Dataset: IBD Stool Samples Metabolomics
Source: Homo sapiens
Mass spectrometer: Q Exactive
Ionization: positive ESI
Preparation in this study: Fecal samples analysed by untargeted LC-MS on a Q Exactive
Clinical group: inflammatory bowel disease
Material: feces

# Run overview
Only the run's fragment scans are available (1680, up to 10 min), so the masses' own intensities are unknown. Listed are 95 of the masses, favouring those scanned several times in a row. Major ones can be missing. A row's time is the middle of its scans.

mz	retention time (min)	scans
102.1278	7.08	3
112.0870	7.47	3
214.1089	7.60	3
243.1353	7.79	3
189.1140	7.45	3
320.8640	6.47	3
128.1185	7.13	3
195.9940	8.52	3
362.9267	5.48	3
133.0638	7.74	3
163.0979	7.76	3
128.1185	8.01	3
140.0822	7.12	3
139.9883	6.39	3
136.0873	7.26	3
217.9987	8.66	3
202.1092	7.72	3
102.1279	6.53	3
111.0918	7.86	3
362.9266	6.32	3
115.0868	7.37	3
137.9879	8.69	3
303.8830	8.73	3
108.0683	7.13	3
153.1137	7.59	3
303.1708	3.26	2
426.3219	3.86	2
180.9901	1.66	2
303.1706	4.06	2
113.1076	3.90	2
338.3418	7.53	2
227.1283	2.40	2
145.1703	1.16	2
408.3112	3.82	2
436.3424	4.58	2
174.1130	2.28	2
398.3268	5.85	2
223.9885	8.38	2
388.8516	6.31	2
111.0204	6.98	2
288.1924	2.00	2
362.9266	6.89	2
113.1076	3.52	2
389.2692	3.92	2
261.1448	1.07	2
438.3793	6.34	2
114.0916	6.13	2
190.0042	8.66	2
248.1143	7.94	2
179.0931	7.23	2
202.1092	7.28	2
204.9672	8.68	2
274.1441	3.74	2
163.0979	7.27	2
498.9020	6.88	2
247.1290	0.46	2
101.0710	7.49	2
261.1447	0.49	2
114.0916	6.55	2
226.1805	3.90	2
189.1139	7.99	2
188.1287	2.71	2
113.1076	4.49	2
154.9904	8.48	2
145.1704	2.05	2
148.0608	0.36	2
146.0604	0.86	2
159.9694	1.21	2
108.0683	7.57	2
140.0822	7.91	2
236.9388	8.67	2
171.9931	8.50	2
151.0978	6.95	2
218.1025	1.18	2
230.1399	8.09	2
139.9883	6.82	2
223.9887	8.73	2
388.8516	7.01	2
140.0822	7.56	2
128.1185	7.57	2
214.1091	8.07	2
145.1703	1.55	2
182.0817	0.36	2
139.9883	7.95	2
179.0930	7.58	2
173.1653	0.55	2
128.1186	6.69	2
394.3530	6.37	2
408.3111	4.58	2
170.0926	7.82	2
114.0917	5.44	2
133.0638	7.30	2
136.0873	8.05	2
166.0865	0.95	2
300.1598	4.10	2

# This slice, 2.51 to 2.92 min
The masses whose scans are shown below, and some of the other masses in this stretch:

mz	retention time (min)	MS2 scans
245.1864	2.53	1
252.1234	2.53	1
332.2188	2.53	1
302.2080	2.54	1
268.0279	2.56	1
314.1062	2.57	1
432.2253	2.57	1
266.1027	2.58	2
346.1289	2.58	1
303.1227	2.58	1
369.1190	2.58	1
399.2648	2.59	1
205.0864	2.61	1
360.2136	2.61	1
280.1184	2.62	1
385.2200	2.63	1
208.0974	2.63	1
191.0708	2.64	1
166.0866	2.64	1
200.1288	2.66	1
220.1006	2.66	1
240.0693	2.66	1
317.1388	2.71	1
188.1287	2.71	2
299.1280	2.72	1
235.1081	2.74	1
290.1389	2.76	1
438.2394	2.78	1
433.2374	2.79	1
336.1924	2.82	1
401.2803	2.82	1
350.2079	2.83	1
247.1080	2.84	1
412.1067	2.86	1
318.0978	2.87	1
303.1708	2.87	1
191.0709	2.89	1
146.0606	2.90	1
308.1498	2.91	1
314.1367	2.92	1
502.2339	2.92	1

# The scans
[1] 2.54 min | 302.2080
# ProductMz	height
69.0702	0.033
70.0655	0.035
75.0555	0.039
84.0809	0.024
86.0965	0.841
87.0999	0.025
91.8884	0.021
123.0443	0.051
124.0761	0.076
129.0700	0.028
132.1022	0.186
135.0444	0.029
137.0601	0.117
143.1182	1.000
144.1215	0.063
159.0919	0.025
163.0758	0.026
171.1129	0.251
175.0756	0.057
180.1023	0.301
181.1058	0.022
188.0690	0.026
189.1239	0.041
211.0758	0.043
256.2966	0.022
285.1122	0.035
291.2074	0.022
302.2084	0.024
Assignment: Ion C14H28N3O4+, likely [M+H]+ of C14H27N3O4; structure open. Confidence 0.96.
Possible structures for C14H27N3O4 [M+H]+ (probability): Gly-Ile-Ile, CCC(C)C(NC(=O)C(NC(=O)CN)C(C)CC)C(=O)O (17%) | Gly-Leu-Ile, CCC(C)C(NC(=O)C(CC(C)C)NC(=O)CN)C(=O)O (5%) | Gly-Ile-Leu, CCC(C)C(NC(=O)CN)C(=O)NC(CC(C)C)C(=O)O (4%) | other (74%)

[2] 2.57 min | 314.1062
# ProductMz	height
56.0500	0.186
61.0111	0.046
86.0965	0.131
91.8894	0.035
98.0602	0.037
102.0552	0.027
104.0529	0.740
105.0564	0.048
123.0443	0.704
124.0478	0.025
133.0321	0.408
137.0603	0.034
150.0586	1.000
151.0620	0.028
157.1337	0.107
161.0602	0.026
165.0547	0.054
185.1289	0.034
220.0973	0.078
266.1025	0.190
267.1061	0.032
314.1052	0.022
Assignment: Losses from the precursor: CH4S to 266.1025. [M+H]+ of C14H19NO5S, probably CSCCC(NC(=O)CCc1ccc(O)c(O)c1)C(=O)O. Confidence 0.79. Likely class: Carboxylic acids and derivatives.
Possible structures for C14H19NO5S [M+H]+ (probability): CSCCC(NC(=O)CCc1ccc(O)c(O)c1)C(=O)O (79%) | other (21%)

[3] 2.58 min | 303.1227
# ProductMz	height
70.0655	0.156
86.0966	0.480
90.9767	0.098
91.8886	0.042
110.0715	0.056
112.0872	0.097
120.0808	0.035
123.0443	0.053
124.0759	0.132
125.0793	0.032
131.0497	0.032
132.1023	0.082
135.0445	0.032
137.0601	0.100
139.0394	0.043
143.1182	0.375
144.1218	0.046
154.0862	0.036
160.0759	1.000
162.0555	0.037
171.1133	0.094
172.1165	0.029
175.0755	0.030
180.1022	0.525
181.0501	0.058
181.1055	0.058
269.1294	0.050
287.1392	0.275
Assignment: Small ions: 143.1182 C7H15N2O+, 124.0759 C7H10NO+, 112.0872 C5H10N3+, 86.0966 C5H12N+, 70.0655 C4H8N+. Commonly read as 86.0966 (leucine or isoleucine immonium), 70.0655 (proline immonium), though other structures fit.

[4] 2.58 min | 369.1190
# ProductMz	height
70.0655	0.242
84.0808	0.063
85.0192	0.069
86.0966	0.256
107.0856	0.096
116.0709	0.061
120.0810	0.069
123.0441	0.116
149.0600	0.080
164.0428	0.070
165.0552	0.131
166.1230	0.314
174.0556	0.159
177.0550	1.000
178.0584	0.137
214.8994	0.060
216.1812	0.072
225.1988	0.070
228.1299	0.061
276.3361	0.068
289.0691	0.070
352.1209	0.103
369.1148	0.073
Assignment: Small ions: 166.1230 C10H16NO+, 123.0441 C7H7O2+, 107.0856 C8H11+, 86.0966 C5H12N+, 70.0655 C4H8N+. Commonly read as 86.0966 (leucine or isoleucine immonium), 70.0655 (proline immonium), though other structures fit.

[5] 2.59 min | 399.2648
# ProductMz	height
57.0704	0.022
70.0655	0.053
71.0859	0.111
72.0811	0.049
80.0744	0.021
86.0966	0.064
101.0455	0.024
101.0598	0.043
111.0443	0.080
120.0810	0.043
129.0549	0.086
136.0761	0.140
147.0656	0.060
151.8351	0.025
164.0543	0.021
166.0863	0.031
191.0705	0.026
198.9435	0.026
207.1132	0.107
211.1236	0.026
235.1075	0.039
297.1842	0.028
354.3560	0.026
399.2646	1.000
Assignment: Small ions: 136.0761 C8H10NO+, 129.0549 C6H9O3+, 111.0443 C6H7O2+, 86.0966 C5H12N+, 71.0859 C5H11+. Commonly read as 136.0761 (tyrosine immonium), 86.0966 (leucine or isoleucine immonium), though other structures fit. Candidate ion formulas, none certain: C24H35N2O3+ 0.59. Top candidate: [M+H]+ of C24H34N2O3.

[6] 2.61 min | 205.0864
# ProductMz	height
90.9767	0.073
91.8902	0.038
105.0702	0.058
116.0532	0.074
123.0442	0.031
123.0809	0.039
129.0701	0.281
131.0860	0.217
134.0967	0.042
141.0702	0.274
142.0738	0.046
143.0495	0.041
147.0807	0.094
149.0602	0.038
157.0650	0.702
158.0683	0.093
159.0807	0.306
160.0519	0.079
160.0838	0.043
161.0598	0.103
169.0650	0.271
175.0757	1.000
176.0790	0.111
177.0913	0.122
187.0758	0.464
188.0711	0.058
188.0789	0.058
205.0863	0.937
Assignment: The ion is C12H13O3+. Confidence 1.00.

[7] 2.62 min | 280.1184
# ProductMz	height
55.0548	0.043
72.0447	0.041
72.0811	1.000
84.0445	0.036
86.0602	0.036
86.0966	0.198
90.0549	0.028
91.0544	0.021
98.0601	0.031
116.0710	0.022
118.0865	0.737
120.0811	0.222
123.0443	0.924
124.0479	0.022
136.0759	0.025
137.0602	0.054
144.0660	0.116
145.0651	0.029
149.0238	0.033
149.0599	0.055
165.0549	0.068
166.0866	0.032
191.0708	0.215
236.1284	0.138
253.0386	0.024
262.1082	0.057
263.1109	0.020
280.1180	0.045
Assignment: Ion C14H18NO5+, likely [M+H]+ of C14H17NO5; structure open. Confidence 0.82.

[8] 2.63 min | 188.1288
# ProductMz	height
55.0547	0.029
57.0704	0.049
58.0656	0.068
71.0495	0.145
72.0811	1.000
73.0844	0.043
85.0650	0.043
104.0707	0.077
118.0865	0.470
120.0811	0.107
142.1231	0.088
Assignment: Ion C9H18NO3+, likely [M+H]+ of C9H17NO3; structure open. Confidence 0.96. Likely class: Carboxylic acids and derivatives.
Possible structures for C9H17NO3 [M+H]+ (probability): 2-(butanoylamino)pentanoic acid, CCCC(=O)NC(CCC)C(=O)O (6%) | 3-methyl-2-(2-methylpropanoylamino)butanoic acid, CC(C)C(=O)NC(C(=O)O)C(C)C (6%) | Val-C4:0, CCCC(=O)NC(C(=O)O)C(C)C (in silico) (4%) | other (84%)

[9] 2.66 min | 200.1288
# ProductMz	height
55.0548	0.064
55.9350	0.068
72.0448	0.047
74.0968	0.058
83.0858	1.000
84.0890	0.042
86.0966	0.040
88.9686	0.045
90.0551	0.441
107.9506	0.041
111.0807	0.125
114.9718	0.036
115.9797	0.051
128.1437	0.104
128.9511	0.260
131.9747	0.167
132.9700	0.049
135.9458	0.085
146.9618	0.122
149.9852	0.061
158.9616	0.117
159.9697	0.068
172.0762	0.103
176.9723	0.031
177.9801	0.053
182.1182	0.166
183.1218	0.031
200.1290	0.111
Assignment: Losses from the precursor: H2O to 182.1182. Ion formula probably C10H18NO3+. Confidence 0.54.
Possible structures for C10H17NO3 [M+H]+ (probability): 3-(cyclohexanecarbonylamino)propanoic acid, O=C(O)CCNC(=O)C1CCCCC1 (10%) | 2-(cyclohexanecarbonylamino)propanoic acid, CC(NC(=O)C1CCCCC1)C(=O)O (3%) | other (87%)

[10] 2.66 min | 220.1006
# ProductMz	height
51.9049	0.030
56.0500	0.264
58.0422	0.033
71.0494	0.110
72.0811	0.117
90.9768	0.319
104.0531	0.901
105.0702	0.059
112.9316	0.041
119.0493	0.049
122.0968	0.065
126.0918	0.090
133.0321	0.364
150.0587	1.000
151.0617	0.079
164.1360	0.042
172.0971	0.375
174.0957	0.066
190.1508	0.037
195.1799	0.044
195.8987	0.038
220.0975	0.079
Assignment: Putatively Met-C4:0 (C9H17NO3S, [M+H]+): CCCC(=O)NC(CCSC)C(=O)O No standard was run, so an isomer is possible.

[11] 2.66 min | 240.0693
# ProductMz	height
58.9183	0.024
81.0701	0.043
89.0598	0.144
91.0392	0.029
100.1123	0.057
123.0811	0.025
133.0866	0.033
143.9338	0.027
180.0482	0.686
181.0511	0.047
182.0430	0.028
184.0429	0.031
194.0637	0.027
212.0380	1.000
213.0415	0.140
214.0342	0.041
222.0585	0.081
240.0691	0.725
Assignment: Formula only (level 4): C11H13NO3S, [M+H]+.

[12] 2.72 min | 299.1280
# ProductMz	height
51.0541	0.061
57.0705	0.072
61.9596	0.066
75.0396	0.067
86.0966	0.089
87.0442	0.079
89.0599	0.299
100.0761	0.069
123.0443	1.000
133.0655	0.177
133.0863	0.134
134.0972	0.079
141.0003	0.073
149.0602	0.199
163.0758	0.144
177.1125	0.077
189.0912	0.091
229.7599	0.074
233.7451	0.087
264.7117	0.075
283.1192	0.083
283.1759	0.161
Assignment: The ion is C18H19O4+. Confidence 0.96.

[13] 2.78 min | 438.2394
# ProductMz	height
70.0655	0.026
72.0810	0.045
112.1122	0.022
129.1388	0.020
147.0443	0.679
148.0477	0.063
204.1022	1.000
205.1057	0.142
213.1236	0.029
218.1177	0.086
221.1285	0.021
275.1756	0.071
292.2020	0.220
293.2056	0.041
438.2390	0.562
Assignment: Formula C25H31N3O4, ion [M+H]+. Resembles Dicoumaroyl Spermidine (O=C(C=Cc1ccc(O)cc1)NCCCCNCCCNC(=O)C=Cc1ccc(O)cc1) but not peak for peak; possibly an isomer. Class: Benzene and substituted derivatives.

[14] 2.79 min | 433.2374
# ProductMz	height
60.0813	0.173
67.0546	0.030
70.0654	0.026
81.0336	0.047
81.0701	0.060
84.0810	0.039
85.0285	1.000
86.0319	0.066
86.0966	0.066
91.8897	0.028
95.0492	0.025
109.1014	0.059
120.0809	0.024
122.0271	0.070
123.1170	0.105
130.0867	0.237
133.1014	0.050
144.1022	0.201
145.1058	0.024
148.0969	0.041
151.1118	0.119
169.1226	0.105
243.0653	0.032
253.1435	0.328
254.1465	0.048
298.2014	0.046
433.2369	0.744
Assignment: Ion C20H37N2O6S+, likely [M+H]+ of C20H36N2O6S; structure open. Confidence 0.92.
Possible structures for C20H36N2O6S [M+H]+ (probability): CCCCCC=CC(CC(=O)OC(CC(=O)[O-])C[N+](C)(C)C)SCC(N)C(=O)O (in silico) (14%) | CCCCCC=CC(CC(=O)OC(CCC(=O)[O-])[N+](C)(C)C)SCC(N)C(=O)O (in silico) (3%) | other (83%)

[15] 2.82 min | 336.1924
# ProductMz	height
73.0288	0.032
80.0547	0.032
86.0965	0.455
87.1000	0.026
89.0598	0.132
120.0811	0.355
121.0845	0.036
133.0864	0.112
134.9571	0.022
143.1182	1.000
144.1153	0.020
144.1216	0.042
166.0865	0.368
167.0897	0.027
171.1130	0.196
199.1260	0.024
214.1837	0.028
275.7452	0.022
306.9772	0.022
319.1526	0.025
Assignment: Ion C17H26N3O4+, likely [M+H]+ of C17H25N3O4; structure open. Confidence 0.97.
Possible structures for C17H25N3O4 [M+H]+ (probability): Gly-Leu-Phe, CC(C)CC(NC(=O)CN)C(=O)NC(Cc1ccccc1)C(=O)O (20%) | Leu-Gly-Phe, CC(C)CC(N)C(=O)NCC(=O)NC(Cc1ccccc1)C(=O)O (5%) | Val-Ala-Phe, CC(NC(=O)C(N)C(C)C)C(=O)NC(Cc1ccccc1)C(=O)O (4%) | other (71%)

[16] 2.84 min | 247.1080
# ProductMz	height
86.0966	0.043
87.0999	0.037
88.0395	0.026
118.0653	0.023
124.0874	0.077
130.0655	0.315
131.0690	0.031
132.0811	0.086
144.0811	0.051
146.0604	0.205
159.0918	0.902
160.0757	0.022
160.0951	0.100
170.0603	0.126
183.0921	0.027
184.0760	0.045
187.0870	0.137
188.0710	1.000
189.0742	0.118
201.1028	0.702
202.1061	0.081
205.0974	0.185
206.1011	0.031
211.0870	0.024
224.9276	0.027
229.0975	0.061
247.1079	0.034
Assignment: [M+H]+ of N-Acetyltryptophan (C13H14N2O3); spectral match. CC(=O)NC(Cc1c[nH]c2ccccc12)C(=O)O Stereochemistry is not determined. Belongs to Organic acids and derivatives > Carboxylic acids and derivatives.

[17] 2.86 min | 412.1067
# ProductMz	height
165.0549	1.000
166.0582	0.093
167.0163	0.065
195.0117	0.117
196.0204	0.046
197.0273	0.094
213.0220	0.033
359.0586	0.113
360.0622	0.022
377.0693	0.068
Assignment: Ion C18H22NO8S+, likely [M+NH4]+ of C18H18O8S; structure open. Confidence 0.93.

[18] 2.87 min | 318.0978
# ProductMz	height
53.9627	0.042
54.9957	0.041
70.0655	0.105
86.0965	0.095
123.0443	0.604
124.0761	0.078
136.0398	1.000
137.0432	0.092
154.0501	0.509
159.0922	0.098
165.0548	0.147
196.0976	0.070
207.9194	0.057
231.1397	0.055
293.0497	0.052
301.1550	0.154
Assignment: Ion C16H16NO6+, likely [M+H]+ of C16H15NO6; structure open. Confidence 0.98. Likely class: Benzene and substituted derivatives.

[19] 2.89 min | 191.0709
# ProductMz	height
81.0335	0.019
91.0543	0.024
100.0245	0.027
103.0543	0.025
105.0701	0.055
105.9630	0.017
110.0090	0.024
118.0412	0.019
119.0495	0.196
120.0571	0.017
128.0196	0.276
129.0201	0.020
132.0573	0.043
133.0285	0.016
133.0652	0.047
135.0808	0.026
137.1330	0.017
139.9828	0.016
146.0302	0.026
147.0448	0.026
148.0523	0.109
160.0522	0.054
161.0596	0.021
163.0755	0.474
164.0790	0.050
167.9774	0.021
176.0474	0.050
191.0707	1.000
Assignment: Losses from the precursor: CO to 163.0755, C3H2O3 to 105.0701. Tentatively 3,4-Dimethoxycinnamic acid, COc1ccc(C=CC(=O)O)cc1OC or a related isomer (C11H12O4, [M+H-H2O]+). Confidence 0.58.
Possible structures for C11H12O4 [M+H-H2O]+ (probability): 3,4-Dimethoxycinnamic acid, COc1ccc(C=CC(=O)O)cc1OC (35%) | other (65%)

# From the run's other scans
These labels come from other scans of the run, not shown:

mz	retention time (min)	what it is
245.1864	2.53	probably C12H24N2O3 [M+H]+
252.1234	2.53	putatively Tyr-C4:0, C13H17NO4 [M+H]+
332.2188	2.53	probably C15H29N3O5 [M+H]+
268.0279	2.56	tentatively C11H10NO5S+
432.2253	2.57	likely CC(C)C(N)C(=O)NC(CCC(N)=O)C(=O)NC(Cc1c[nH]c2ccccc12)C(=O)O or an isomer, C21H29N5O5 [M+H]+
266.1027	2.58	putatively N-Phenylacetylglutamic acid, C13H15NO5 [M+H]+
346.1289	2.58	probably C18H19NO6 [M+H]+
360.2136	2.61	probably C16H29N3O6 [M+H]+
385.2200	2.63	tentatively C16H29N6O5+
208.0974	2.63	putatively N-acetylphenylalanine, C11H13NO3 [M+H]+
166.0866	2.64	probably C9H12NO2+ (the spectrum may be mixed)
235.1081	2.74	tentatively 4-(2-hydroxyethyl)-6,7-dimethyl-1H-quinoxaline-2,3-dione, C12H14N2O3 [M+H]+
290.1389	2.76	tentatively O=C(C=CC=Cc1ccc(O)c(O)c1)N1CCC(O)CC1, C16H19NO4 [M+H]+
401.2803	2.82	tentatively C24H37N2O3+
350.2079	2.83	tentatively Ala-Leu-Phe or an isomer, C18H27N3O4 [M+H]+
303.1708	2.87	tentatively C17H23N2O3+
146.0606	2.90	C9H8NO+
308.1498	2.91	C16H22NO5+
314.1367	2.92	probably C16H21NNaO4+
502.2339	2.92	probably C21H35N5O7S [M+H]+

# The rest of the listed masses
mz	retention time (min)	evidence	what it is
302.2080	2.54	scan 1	probably C14H27N3O4 [M+H]+
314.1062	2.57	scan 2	likely CSCCC(NC(=O)CCc1ccc(O)c(O)c1)C(=O)O, C14H19NO5S [M+H]+
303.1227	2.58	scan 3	unlabelled
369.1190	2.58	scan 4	unlabelled
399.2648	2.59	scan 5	unlabelled
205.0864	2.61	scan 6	C12H13O3+
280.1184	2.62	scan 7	probably C14H17NO5 [M+H]+
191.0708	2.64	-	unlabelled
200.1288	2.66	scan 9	tentatively C10H18NO3+
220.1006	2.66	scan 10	putatively Met-C4:0, C9H17NO3S [M+H]+
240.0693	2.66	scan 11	probably C11H13NO3S [M+H]+
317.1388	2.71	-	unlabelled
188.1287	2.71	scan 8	probably C9H17NO3 [M+H]+
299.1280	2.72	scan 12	C18H19O4+
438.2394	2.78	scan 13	tentatively Dicoumaroyl Spermidine or an isomer, C25H31N3O4 [M+H]+
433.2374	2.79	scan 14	probably C20H36N2O6S [M+H]+
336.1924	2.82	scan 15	probably C17H25N3O4 [M+H]+
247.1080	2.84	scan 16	putatively N-Acetyltryptophan, C13H14N2O3 [M+H]+
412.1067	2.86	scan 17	probably C18H18O8S [M+NH4]+
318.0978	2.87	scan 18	probably C16H15NO6 [M+H]+
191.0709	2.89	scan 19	tentatively 3,4-Dimethoxycinnamic acid or an isomer, C11H12O4 [M+H-H2O]+